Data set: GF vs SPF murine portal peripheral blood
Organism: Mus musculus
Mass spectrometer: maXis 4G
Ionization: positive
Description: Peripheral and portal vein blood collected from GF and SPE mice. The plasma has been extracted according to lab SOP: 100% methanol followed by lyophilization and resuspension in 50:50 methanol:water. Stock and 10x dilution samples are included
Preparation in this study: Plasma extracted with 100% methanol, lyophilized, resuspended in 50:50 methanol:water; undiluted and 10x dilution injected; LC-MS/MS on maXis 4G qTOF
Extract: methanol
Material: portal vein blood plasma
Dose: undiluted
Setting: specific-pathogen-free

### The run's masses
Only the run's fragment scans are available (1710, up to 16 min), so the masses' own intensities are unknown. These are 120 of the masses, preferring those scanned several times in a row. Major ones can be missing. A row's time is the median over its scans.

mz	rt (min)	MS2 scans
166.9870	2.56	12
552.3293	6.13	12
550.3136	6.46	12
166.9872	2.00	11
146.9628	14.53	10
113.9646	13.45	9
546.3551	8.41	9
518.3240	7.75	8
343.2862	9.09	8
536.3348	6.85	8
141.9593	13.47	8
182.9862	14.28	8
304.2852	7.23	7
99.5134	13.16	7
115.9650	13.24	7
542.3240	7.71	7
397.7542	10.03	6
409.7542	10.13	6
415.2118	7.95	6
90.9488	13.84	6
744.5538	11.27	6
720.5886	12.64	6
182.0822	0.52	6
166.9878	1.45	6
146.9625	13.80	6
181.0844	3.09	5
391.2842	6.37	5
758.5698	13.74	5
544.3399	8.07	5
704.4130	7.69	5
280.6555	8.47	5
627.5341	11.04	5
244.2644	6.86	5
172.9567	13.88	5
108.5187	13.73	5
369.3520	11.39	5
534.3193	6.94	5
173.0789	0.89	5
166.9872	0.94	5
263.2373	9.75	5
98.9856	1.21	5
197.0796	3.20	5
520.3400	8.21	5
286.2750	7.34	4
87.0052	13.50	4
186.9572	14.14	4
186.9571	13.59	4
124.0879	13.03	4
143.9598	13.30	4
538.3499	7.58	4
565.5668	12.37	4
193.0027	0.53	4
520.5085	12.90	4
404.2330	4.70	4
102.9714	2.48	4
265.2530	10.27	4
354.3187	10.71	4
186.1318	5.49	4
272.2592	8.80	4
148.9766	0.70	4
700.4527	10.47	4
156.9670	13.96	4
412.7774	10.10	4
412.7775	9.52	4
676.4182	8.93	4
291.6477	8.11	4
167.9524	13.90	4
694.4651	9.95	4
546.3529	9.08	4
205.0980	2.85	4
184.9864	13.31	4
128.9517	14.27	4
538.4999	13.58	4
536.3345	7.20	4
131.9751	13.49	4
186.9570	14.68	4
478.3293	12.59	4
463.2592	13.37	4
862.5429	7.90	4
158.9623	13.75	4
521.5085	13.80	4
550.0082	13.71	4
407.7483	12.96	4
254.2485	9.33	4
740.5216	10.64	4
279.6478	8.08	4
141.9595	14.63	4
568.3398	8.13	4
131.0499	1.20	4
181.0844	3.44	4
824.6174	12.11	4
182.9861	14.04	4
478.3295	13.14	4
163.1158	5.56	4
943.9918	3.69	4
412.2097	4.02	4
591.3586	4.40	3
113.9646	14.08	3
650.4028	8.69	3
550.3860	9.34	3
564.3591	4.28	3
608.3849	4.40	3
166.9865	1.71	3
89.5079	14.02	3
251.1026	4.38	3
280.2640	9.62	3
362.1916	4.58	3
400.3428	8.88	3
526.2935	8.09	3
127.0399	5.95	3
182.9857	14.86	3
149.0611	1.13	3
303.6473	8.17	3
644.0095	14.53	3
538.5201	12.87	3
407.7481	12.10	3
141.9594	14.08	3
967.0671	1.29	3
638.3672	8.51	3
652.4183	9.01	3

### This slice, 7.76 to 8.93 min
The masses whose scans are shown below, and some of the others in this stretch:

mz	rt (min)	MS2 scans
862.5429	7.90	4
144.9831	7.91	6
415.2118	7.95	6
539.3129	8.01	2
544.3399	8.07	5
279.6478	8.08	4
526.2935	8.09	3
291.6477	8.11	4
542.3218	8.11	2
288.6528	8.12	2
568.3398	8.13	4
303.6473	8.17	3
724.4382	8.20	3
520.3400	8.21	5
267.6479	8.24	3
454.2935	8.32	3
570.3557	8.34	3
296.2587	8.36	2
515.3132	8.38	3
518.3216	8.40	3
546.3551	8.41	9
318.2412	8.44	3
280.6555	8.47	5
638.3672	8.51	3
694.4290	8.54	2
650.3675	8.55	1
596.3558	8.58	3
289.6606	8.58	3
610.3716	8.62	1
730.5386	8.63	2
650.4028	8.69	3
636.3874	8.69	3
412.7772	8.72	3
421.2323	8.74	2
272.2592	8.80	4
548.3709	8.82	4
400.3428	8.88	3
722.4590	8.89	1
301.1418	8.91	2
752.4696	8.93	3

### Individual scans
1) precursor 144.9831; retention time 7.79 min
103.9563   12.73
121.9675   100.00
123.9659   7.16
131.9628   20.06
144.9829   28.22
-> Tentative composition C5H2N2NaS+. The call may need more than this one scan. Some main peaks are unassigned, so the spectrum may be mixed.

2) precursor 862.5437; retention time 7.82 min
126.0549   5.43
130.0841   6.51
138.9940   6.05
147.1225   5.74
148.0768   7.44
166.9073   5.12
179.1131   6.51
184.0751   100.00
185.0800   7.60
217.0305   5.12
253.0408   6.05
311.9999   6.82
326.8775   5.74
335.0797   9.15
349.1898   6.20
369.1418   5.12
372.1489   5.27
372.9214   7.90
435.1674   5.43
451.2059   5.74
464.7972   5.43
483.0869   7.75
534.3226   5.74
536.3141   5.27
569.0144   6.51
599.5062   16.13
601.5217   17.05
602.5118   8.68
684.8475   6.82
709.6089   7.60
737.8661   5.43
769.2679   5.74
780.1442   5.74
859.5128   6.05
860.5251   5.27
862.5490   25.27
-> Tentative composition C44H81NO13P+.
Peaks: 862.5490 C44H81NO13P+ (precursor) | 601.5217 C39H69O4+ | 599.5062 C39H67O4+ | 534.3226 C26H49NO8P+ | 335.0797 C16H15O8+ | 184.0751 C5H15NO4P+

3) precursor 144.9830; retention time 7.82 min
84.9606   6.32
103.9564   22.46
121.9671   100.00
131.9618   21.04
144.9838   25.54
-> Reads as inorganic or metal-containing ion. This scan alone may not settle the call.

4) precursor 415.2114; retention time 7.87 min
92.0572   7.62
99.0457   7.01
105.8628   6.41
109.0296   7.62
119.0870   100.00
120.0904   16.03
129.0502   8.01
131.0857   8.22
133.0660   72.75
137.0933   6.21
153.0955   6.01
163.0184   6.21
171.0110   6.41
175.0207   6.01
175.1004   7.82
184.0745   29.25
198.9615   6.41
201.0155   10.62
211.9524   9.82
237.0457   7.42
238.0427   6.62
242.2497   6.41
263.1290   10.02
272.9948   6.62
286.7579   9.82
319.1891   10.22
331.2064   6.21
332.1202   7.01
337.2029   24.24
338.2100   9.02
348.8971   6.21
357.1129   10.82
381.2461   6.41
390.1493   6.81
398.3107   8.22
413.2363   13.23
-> Tentative composition C24H31O6+.
Peaks: 263.1290 C15H19O4+ | 133.0660 C9H9O+ | 131.0857 C10H11+ | 119.0870 C9H11+ | 109.0296 C6H5O2+
Candidates, with the chance of each: Schizandrin, COc1cc2c(c(OC)c1OC)-c1c(cc(OC)c(OC)c1OC)CC(C)(O)C(C)C2 as [M+H-H2O]+ (0.26) | Dimethyldibenzylidene sorbitol, Cc1ccc(C2OC3COC(c4ccc(C)c(C)c4)OC3C(C(O)CO)O2)cc1C as [M+H]+ (0.07) | CCc1ccc(C2OC3COC(c4ccc(CC)cc4)OC3C(C(O)CO)O2)cc1 as [M+H]+ (0.05) | Cc1ccc(C2OC3COC(c4ccc(C)cc4C)OC3C(C(O)CO)O2)c(C)c1 as [M+H]+ (0.04) | other (0.58)

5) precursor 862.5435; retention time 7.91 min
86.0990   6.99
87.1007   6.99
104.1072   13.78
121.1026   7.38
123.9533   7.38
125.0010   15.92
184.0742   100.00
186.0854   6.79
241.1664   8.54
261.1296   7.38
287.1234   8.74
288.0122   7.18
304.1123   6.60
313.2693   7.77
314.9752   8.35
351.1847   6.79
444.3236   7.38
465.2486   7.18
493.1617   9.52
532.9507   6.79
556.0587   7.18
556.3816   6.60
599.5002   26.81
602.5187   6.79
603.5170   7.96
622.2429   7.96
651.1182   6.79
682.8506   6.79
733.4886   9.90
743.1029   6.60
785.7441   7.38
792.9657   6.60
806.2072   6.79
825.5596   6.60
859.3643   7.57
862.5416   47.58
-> Tentative composition C44H81NO13P+.
Peaks: 862.5416 C44H81NO13P+ (precursor) | 602.5187 C38H68NO4+ | 556.3816 C30H55NO6P+ | 314.9752 C7H8O12P+ | 288.0122 C6H11NO10P+ | 261.1296 C19H17O+ | 184.0742 C5H15NO4P+ | 125.0010 C2H6O4P+ | 121.1026 C9H13+

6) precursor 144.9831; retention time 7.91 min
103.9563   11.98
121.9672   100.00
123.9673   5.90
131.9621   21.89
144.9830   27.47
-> Reads as inorganic or metal-containing ion. This scan alone may not settle the call.

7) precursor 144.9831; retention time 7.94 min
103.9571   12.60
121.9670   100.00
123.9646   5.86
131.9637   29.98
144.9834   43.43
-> Tentative composition C5H2N2NaS+. The call may need more than this one scan. Some main peaks are unassigned, so the spectrum may be mixed.

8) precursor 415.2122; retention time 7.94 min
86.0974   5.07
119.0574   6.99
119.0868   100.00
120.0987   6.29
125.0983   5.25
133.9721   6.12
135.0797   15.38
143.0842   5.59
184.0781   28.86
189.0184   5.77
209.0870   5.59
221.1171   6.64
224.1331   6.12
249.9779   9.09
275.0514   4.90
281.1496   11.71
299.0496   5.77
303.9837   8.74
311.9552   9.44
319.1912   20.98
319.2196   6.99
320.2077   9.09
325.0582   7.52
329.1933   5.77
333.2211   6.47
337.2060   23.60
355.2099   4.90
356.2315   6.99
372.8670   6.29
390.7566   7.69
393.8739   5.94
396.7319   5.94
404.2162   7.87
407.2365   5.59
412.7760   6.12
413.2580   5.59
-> Tentative composition C24H31O6+.
Peaks: 319.1912 C19H27O4+ loss of C5H4O2 | 119.0868 C9H11+
Candidates, with the chance of each: Dimethyldibenzylidene sorbitol, Cc1ccc(C2OC3COC(c4ccc(C)c(C)c4)OC3C(C(O)CO)O2)cc1C as [M+H]+ (0.21) | Schizandrin, COc1cc2c(c(OC)c1OC)-c1c(cc(OC)c(OC)c1OC)CC(C)(O)C(C)C2 as [M+H-H2O]+ (0.17) | CCc1ccc(C2OC3COC(c4ccc(CC)cc4)OC3C(C(O)CO)O2)cc1 as [M+H]+ (0.14) | other (0.48)

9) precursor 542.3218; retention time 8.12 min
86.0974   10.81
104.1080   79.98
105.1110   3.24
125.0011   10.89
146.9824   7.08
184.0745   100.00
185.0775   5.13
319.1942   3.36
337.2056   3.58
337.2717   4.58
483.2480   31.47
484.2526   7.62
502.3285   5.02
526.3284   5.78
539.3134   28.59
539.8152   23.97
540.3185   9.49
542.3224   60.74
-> The ion is C26H50NNaO7P+. Class: Glycerophospholipids.
Peaks: 337.2717 C19H38NaO3+ | 146.9824 C2H5NaO4P+ | 104.1080 C5H14NO+ | 86.0974 C5H12N+

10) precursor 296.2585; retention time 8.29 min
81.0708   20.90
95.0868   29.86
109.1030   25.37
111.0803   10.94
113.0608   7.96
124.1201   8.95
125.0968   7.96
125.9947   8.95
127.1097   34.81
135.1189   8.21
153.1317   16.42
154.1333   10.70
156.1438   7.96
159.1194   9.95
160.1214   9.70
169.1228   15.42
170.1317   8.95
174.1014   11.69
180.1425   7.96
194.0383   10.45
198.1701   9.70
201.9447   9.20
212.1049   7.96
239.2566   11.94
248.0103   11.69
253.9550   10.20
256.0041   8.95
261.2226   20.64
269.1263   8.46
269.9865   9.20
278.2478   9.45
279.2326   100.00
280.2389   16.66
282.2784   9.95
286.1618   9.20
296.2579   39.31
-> The ion is C18H34NO2+.
Peaks: 296.2579 C18H34NO2+ (precursor) | 279.2326 C18H31O2+ loss of NH3 | 261.2226 C18H29O+ loss of H2O + NH3 | 169.1228 C10H17O2+ | 125.0968 C8H13O+ | 113.0608 C6H9O2+ | 111.0803 C7H11O+ | 95.0868 C7H11+ | 81.0708 C6H9+

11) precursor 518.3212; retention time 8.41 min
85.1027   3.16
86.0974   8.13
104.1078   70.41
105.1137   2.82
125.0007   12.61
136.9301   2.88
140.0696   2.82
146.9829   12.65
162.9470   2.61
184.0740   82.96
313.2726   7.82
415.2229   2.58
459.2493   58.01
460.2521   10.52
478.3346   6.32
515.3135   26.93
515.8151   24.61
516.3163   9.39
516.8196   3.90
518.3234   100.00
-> The ion is C24H50NNaO7P+. Class: Glycerophospholipids.
Peaks: 478.3346 C24H49NO6P+ loss of HNaO | 459.2493 C21H41NaO7P+ loss of C3H9N | 146.9829 C2H5NaO4P+ | 104.1078 C5H14NO+ | 86.0974 C5H12N+

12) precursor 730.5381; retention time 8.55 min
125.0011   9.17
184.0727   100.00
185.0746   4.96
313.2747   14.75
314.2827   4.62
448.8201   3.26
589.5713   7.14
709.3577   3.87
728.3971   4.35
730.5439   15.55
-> The ion is C40H77NO8P+.

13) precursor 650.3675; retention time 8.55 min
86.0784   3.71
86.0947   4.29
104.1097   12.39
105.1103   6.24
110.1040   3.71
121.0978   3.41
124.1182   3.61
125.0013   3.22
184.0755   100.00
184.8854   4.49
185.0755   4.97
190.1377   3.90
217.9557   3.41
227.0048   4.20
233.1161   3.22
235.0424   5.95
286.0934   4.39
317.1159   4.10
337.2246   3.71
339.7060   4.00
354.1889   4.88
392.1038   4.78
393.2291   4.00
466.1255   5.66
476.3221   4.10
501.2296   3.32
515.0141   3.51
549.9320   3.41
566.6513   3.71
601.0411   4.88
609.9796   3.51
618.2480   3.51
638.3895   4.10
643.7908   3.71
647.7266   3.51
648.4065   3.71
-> Tentative composition C31H57NO11P+.
Peaks: 476.3221 C24H46NO8+ | 393.2291 C22H33O6+ | 354.1889 C25H24NO+ | 317.1159 C14H22O6P+ | 286.0934 C12H16NO7+ | 184.0755 C5H15NO4P+

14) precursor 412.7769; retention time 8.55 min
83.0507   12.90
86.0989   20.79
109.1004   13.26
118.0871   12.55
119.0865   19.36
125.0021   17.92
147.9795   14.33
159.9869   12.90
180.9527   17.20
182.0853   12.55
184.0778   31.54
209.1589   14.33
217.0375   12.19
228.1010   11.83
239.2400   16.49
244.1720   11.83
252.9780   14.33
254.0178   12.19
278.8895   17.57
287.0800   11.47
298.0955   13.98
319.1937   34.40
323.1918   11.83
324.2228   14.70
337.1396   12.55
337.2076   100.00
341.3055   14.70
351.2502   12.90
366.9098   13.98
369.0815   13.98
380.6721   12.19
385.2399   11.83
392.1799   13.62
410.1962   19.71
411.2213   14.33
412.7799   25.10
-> Small ions: 119.0865 C9H11+, 118.0871 C5H12NO2+.

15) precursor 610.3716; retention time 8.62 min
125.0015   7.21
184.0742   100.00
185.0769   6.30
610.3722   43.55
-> The ion is C29H57NO10P+. Class: Glycerophospholipids.
Peaks: 610.3722 C29H57NO10P+ (precursor) | 184.0742 C5H15NO4P+ | 125.0015 C2H6O4P+

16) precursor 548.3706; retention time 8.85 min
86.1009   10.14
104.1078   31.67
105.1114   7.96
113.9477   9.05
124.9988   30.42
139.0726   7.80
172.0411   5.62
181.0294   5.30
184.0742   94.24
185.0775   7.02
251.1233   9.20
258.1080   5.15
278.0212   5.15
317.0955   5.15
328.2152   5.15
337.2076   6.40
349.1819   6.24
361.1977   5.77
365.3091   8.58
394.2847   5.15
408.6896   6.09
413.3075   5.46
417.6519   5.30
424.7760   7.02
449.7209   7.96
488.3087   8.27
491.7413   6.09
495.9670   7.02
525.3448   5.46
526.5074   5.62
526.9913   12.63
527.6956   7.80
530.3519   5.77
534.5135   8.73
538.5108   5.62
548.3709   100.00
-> Fragments are those of a lysophosphatidylcholine. Mass fits LPC 20:2, C28H54NO7P, as [M+H]+.
Peaks: 548.3709 C28H55NO7P+ (precursor) | 365.3091 C23H41O3+ | 184.0742 C5H15NO4P+ | 172.0411 C10H6NO2+ | 104.1078 C5H14NO+

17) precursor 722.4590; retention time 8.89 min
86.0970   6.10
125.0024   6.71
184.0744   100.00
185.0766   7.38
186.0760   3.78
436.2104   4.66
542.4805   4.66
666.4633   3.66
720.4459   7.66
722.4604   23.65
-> Tentative composition C36H69NO11P+. Class: Glycerophospholipids.
Peaks: 722.4604 C36H69NO11P+ (precursor) | 542.4805 C32H64NO5+ | 436.2104 C19H35NO8P+ | 184.0744 C5H15NO4P+ | 86.0970 C5H12N+

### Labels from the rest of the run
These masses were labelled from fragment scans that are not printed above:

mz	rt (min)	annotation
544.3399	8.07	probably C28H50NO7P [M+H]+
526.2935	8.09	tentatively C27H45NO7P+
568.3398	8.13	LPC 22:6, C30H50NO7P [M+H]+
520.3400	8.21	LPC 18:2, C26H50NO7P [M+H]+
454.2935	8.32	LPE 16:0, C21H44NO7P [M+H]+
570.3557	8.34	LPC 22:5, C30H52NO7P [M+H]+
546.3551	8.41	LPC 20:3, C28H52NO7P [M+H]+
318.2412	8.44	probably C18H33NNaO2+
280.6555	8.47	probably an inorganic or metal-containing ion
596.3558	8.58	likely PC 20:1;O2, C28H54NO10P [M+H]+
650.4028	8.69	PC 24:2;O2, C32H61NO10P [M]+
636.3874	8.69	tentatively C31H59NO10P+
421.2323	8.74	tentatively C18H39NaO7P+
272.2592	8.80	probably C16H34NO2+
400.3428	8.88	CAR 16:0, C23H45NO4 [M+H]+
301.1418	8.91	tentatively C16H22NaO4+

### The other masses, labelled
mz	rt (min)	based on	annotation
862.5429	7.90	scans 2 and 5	tentatively C44H81NO13P+
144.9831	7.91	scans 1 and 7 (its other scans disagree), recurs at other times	tentatively C5H2N2NaS+ (the spectrum may be mixed) (perhaps background, or a peak's tail)
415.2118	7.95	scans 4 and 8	tentatively C24H31O6+
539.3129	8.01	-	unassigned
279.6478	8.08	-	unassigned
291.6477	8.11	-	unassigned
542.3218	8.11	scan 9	C26H50NNaO7P+
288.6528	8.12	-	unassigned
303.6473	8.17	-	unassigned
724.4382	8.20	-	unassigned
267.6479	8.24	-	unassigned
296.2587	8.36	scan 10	C18H34NO2+
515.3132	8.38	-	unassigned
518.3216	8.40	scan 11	C24H50NNaO7P+
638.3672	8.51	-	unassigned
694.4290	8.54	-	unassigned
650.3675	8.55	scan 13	tentatively C31H57NO11P+
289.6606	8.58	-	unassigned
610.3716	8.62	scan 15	C29H57NO10P+
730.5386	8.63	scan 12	probably C40H77NO8P+
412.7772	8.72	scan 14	unassigned
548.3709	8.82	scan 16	LPC 20:2, C28H54NO7P [M+H]+
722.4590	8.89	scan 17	tentatively C36H69NO11P+
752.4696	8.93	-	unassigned